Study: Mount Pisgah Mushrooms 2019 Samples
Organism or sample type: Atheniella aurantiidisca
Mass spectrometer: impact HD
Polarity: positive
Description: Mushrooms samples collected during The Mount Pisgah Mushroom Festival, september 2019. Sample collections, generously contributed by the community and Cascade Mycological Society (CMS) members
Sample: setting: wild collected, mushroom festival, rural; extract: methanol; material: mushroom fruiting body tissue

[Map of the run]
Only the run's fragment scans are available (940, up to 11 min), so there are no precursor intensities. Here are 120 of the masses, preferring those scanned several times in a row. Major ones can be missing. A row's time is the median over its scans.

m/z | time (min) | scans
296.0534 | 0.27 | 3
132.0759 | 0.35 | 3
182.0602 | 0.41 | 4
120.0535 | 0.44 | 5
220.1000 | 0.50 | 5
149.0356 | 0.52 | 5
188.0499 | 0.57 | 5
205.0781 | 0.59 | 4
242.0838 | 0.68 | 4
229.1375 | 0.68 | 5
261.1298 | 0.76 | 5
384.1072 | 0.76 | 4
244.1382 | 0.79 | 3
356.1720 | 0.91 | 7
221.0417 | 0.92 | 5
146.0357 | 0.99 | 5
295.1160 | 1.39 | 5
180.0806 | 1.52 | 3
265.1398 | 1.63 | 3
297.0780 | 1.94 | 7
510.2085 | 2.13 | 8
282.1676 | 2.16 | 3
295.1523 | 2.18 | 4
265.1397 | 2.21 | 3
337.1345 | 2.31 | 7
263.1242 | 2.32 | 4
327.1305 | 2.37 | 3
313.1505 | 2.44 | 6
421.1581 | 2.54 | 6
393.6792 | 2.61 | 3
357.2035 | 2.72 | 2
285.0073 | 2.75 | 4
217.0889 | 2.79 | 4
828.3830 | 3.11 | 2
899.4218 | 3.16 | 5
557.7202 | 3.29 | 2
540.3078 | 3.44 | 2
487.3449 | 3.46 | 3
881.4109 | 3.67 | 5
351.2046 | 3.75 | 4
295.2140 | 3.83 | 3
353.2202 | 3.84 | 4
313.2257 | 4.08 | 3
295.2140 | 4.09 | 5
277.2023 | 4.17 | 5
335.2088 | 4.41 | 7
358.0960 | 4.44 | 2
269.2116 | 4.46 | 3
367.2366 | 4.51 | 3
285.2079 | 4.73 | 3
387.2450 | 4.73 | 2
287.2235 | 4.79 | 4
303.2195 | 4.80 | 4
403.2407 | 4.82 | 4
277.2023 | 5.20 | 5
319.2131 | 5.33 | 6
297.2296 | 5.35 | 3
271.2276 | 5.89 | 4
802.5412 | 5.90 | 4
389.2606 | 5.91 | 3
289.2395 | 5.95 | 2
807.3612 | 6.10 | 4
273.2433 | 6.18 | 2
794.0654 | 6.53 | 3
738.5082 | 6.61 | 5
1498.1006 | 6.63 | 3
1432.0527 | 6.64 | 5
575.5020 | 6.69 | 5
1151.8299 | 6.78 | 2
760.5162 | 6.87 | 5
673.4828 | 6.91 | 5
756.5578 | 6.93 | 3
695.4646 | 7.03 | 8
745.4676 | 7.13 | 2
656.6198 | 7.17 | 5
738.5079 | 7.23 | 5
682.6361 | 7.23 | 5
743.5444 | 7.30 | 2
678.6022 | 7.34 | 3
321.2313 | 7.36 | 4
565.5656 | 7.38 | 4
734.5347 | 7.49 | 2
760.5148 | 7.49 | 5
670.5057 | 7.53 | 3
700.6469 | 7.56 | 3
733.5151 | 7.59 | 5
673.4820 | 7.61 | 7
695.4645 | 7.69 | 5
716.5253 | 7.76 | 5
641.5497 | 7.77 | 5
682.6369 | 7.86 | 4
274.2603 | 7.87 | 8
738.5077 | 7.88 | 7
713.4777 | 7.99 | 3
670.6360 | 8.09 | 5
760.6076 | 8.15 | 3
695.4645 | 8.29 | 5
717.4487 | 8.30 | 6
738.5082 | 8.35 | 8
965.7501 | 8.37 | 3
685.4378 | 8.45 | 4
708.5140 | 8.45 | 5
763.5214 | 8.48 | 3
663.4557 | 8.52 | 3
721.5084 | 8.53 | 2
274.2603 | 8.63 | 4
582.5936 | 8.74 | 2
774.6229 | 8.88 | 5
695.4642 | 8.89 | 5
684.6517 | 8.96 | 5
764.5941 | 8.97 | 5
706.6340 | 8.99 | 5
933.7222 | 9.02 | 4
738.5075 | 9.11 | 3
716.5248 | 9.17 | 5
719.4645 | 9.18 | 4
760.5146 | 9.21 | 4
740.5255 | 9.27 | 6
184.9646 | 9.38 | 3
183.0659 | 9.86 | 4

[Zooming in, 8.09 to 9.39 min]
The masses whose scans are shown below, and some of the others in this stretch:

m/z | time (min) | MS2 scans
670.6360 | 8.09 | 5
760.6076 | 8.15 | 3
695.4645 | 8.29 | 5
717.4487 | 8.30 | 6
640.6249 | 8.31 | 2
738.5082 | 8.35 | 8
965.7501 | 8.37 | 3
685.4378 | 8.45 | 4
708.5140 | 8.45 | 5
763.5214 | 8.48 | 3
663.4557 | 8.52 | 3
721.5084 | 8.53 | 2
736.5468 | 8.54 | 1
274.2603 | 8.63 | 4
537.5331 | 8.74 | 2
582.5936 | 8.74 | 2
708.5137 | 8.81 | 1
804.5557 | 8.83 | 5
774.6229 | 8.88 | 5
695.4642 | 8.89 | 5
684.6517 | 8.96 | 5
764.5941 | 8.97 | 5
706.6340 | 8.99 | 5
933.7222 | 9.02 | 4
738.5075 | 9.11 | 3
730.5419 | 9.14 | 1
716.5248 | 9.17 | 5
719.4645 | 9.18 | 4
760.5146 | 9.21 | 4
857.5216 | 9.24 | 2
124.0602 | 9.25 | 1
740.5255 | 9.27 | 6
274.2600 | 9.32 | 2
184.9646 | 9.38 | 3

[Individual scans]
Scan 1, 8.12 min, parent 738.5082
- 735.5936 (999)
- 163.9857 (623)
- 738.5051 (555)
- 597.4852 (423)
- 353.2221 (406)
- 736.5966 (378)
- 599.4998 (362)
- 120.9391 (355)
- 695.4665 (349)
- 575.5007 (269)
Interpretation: Best ion formula, uncertain: C41H73NO8P+. This scan alone may not settle the call.

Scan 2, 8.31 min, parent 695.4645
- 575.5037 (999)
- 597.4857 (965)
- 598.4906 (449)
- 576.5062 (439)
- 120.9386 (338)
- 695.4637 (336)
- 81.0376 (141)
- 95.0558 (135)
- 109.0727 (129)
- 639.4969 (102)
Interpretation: Probably PA 34:2, C37H69O8P, as [M+Na]+.
Peak assignments: 695.4637 = precursor | 597.4857 = C37H66NaO4+ | 575.5037 = C35H68NaO4+

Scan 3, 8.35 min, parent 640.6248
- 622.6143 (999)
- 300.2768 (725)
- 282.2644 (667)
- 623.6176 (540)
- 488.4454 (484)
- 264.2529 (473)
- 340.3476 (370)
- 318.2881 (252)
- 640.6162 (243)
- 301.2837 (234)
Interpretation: C40H82NO4+; most likely C40H81NO4 as [M+H]+. No structure assigned.

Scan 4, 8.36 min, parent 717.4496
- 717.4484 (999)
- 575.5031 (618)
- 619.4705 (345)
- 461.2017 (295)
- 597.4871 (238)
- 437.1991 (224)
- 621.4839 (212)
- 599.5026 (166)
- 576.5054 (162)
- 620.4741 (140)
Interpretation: Elutes with scan 2, and the two masses fit one molecule, C37H69O8P, as [M+Na]+ there and [M+2Na-H]+ here. Going by this scan only: C39H67NaO8P+; most likely C39H67O8P as [M+Na]+. No structure assigned. Likely class: Glycerophospholipids.
Peak assignments: 717.4484 = precursor | 621.4839 = C39H66NaO4+ | 619.4705 = C39H64NaO4+ | 597.4871 = C37H66NaO4+ | 575.5031 = C37H67O4+

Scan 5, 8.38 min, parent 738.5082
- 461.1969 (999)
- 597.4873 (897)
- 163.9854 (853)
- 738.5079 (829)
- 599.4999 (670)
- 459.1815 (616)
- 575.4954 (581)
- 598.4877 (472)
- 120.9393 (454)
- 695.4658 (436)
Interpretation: Best ion formula, uncertain: C41H73NO8P+.

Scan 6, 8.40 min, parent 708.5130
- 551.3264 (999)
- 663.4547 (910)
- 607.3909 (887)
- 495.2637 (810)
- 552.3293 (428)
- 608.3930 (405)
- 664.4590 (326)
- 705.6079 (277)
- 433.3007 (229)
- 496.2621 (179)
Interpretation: Neutral losses: C2H7N to 663.4547. Candidate ion formulas, none certain: C44H71NO4P+, score 0.11.

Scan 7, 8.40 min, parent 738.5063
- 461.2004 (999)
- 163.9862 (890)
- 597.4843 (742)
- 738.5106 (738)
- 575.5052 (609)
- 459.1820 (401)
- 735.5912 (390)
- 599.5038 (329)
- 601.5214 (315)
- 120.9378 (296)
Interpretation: Best ion formula, uncertain: C41H73NO8P+.

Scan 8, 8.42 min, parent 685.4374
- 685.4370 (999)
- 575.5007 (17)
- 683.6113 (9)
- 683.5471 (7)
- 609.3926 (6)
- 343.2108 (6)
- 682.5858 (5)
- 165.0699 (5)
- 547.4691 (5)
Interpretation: Best ion formula, uncertain: C42H63NaO4P+. Another ion of the same compound would help confirm this.

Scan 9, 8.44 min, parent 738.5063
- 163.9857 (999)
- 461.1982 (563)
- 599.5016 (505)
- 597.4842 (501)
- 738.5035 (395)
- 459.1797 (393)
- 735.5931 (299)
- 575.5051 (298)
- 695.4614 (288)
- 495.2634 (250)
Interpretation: Best ion formula, uncertain: C41H73NO8P+. This scan alone may not settle the call.

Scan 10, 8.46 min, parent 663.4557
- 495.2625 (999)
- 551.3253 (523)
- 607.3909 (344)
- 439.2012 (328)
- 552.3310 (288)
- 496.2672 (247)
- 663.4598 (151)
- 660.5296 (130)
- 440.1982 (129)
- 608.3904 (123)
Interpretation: Best ion formula, uncertain: C42H64O4P+. Another ion of the same compound would help confirm this.

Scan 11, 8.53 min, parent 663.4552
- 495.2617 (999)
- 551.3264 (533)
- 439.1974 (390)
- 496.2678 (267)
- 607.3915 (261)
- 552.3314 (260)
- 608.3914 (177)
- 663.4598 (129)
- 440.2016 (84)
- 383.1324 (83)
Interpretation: Best ion formula, uncertain: C42H64O4P+. Another ion of the same compound would help confirm this.

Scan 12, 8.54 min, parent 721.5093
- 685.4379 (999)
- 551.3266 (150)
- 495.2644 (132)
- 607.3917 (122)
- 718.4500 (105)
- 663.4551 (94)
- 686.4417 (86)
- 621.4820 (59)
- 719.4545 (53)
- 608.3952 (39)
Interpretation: Best ion formula, uncertain: C44H70N2O4P+. Another ion of the same compound would help confirm this. Much of the strong signal is not assigned to this ion.

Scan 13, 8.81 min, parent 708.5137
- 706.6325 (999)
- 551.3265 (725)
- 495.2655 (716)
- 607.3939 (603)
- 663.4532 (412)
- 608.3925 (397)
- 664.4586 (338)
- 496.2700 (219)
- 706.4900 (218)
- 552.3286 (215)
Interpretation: Neutral losses: C2H7N to 663.4532.

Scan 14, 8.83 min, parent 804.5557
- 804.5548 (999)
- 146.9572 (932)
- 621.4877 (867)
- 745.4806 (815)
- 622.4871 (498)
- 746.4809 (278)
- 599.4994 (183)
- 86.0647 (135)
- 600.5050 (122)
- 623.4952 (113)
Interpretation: Best ion formula, uncertain: C44H80NNaO8P+. This scan alone may not settle the call.
Peak assignments: 804.5548 = precursor | 745.4806 = C41H71NaO8P+ | 599.4994 = C37H68NaO4+

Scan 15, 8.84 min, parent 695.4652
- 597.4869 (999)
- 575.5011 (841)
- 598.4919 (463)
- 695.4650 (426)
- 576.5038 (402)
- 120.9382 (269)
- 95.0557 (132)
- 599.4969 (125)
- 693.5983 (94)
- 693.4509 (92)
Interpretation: Probably PA 34:2, C37H69O8P, as [M+Na]+.
Peak assignments: 695.4650 = precursor | 597.4869 = C37H66NaO4+ | 575.5011 = C35H68NaO4+

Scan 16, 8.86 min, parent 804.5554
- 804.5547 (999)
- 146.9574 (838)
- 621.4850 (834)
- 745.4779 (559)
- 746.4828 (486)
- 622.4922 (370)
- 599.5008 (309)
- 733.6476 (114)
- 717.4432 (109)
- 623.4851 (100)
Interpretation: Best ion formula, uncertain: C44H80NNaO8P+. This scan alone may not settle the call.
Peak assignments: 804.5547 = precursor | 746.4828 = C41H72NaO8P+• | 745.4779 = C41H71NaO8P+ | 717.4432 = C39H67NaO8P+ | 622.4922 = C35H70NNaO4P+

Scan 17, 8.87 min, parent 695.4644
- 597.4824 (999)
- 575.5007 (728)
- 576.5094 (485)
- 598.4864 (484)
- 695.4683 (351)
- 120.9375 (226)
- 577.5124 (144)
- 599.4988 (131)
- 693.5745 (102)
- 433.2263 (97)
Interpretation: Probably PA 34:2, C37H69O8P, as [M+Na]+.
Peak assignments: 695.4683 = precursor | 599.4988 = C37H68NaO4+ | 597.4824 = C37H66NaO4+ | 575.5007 = C35H68NaO4+

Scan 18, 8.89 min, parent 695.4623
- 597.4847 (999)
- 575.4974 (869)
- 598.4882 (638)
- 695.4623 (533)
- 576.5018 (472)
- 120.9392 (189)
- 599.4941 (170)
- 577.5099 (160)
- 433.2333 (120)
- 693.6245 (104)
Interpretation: Probably PA 34:2, C37H69O8P, as [M+Na]+.

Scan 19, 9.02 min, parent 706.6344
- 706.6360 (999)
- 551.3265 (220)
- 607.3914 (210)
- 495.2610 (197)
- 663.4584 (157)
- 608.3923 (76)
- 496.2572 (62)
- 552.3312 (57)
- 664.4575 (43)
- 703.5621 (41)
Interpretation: Best ion formula, uncertain: C42H85NNaO5+. Another ion of the same compound would help confirm this.

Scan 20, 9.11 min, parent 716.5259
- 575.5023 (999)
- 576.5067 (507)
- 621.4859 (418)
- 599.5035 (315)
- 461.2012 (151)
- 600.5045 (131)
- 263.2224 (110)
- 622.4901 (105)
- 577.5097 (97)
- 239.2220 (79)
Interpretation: Level 3: PE 34:2 | C39H74NO8P | [M+H]+. Sum composition; the individual chains are not resolved.
Peak assignments: 621.4859 = C34H70O7P+ | 575.5023 = C37H67O4+ | 263.2224 = C14H31O4+

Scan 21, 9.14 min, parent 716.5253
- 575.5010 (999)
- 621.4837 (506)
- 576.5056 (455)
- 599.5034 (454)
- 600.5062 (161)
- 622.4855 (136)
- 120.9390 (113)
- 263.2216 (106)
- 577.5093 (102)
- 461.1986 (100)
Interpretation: [M+H]+ of PE 34:2, C39H74NO8P (rule-based lipid annotation).
Peak assignments: 621.4837 = C34H70O7P+ | 575.5010 = C37H67O4+ | 263.2216 = C14H31O4+

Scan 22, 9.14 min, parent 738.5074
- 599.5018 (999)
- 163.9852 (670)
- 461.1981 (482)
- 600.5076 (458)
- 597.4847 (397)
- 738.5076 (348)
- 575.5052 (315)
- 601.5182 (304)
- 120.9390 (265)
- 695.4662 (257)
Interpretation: Elutes with scan 20, and together they fit one molecule, C39H74NO8P, as [M+H]+ there and [M+Na]+ here. Probably PE 34:2, C39H74NO8P, as [M+Na]+. Another ion of the same compound would help confirm this.
Peak assignments: 738.5076 = precursor | 601.5182 = C37H70NaO4+ | 599.5018 = C37H68NaO4+ | 597.4847 = C37H66NaO4+ | 575.5052 = C37H67O4+

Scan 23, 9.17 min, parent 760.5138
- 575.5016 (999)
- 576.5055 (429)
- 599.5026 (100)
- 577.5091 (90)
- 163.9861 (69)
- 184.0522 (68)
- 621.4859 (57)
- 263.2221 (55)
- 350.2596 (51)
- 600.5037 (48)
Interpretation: Lipid: PS 34:2 (C40H74NO10P, [M+H]+).
Peak assignments: 621.4859 = C34H70O7P+ | 599.5026 = C39H67O4+ | 575.5016 = C37H67O4+ | 263.2221 = C14H31O4+

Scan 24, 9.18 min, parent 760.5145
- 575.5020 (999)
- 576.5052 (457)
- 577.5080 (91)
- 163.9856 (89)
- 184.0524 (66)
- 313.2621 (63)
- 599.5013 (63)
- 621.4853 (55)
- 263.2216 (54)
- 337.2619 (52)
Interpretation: PS 34:2, C40H74NO10P, [M+H]+; phosphatidylserine by its class-specific fragments. Only the total of carbons and double bonds is known.
Peak assignments: 621.4853 = C34H70O7P+ | 599.5013 = C39H67O4+ | 575.5020 = C37H67O4+ | 263.2216 = C14H31O4+

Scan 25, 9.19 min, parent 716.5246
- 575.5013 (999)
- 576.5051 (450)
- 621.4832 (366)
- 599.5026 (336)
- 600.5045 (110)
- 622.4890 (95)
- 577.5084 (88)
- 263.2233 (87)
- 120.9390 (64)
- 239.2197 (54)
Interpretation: [M+H]+ of PE 34:2, C39H74NO8P (rule-based lipid annotation).
Peak assignments: 621.4832 = C34H70O7P+ | 575.5013 = C37H67O4+

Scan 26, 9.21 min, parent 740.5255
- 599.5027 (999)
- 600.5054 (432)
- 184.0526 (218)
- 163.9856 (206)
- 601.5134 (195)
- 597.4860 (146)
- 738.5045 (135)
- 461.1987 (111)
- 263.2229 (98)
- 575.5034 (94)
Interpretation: Lipid: PE 36:4 (C41H74NO8P, [M+H]+).
Peak assignments: 599.5027 = C39H67O4+ | 575.5034 = C37H67O4+ | 263.2229 = C14H31O4+

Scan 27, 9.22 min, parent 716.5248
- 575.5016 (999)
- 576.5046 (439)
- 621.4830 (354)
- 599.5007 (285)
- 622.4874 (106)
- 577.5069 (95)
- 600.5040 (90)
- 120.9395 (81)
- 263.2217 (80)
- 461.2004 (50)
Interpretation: Lipid: PE 34:2 (C39H74NO8P, [M+H]+). Sum composition; the individual chains are not resolved.
Peak assignments: 621.4830 = C34H70O7P+ | 575.5016 = C37H67O4+ | 263.2217 = C14H31O4+

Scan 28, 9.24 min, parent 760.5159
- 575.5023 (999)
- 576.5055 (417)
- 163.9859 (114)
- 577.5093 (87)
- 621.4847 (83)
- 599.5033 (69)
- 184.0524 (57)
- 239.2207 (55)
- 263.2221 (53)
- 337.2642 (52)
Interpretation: Fragments are those of a phosphatidylserine. Mass fits PS 34:2, C40H74NO10P, as [M+H]+. Only the total of carbons and double bonds is known.
Peak assignments: 621.4847 = C34H70O7P+ | 599.5033 = C39H67O4+ | 575.5023 = C37H67O4+ | 263.2221 = C14H31O4+

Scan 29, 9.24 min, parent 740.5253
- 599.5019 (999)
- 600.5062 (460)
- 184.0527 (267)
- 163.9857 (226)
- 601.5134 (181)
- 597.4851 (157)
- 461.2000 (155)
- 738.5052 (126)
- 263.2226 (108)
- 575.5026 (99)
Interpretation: Fragments are those of a phosphatidylethanolamine. Mass fits PE 36:4, C41H74NO8P, as [M+H]+.
Peak assignments: 599.5019 = C39H67O4+ | 575.5026 = C37H67O4+ | 263.2226 = C14H31O4+

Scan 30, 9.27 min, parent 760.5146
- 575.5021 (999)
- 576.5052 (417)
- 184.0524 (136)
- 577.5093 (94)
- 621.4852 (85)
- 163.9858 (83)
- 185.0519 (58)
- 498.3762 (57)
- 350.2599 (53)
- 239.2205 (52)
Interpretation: Lipid: PS 34:2 (C40H74NO10P, [M+H]+).
Peak assignments: 621.4852 = C34H70O7P+ | 575.5021 = C37H67O4+ | 498.3762 = C28H52NO6+

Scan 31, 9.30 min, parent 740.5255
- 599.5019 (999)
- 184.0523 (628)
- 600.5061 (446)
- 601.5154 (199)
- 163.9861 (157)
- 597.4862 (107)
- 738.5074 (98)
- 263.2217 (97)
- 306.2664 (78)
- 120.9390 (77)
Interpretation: [M+H]+ of PE 36:4, C41H74NO8P (rule-based lipid annotation).
Peak assignments: 599.5019 = C39H67O4+ | 263.2217 = C14H31O4+

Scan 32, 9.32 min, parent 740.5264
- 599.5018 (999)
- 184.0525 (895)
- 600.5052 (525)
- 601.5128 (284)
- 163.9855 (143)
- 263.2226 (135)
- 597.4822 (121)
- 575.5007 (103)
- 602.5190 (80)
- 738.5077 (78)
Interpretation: PE 36:4, C41H74NO8P, [M+H]+; phosphatidylethanolamine by its class-specific fragments.
Peak assignments: 599.5018 = C39H67O4+ | 575.5007 = C37H67O4+ | 263.2226 = C14H31O4+

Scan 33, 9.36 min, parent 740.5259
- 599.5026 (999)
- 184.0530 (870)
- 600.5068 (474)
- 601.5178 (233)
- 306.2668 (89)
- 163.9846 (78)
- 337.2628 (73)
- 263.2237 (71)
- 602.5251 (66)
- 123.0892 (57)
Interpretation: PE 36:4, C41H74NO8P, [M+H]+; phosphatidylethanolamine by its class-specific fragments.
Peak assignments: 601.5178 = C39H69O4+ | 599.5026 = C39H67O4+

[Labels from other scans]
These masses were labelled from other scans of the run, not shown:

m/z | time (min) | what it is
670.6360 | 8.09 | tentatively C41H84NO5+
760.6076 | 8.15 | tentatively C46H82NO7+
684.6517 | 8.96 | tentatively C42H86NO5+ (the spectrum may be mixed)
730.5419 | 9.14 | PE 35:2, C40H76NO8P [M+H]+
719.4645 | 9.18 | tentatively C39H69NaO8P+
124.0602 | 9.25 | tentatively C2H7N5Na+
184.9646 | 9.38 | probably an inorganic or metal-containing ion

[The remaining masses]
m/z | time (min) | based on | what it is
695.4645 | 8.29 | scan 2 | likely PA 34:2, C37H69O8P [M+Na]+
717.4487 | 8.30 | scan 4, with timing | probably C39H67O8P [M+Na]+, though it may just be [M+2Na-H]+ of the molecule that gives 695.4645 (likely PA 34:2)
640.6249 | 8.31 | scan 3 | probably C40H81NO4 [M+H]+
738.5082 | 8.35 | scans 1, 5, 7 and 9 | tentatively C41H73NO8P+
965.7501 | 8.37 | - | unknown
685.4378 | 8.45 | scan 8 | tentatively C42H63NaO4P+
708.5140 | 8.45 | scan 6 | unknown
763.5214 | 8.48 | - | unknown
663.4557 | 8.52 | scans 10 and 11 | tentatively C42H64O4P+
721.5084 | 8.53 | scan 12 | tentatively C44H70N2O4P+ (the spectrum may be mixed)
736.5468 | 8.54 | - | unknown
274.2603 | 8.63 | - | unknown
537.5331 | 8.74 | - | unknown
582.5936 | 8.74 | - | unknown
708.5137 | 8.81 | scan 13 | unknown
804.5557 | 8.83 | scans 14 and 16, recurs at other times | tentatively C44H80NNaO8P+ (perhaps background, or a peak's tail)
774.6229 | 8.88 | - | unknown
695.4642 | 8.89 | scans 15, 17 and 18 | likely PA 34:2, C37H69O8P [M+Na]+
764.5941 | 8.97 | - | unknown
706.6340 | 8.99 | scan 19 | tentatively C42H85NNaO5+
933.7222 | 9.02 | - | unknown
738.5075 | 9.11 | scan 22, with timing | probably [M+Na]+ of the molecule that gives 716.5248 (PE 34:2)
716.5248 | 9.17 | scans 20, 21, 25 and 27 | PE 34:2, C39H74NO8P [M+H]+
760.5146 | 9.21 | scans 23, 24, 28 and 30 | PS 34:2, C40H74NO10P [M+H]+
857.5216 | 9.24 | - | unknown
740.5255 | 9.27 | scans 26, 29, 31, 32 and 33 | PE 36:4, C41H74NO8P [M+H]+
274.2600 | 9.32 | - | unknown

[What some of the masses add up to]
- At 9.17 min, 2 masses probably come from one molecule, PE 34:2 (C39H74NO8P): 716.5248 [M+H]+ and 738.5075 [M+Na]+.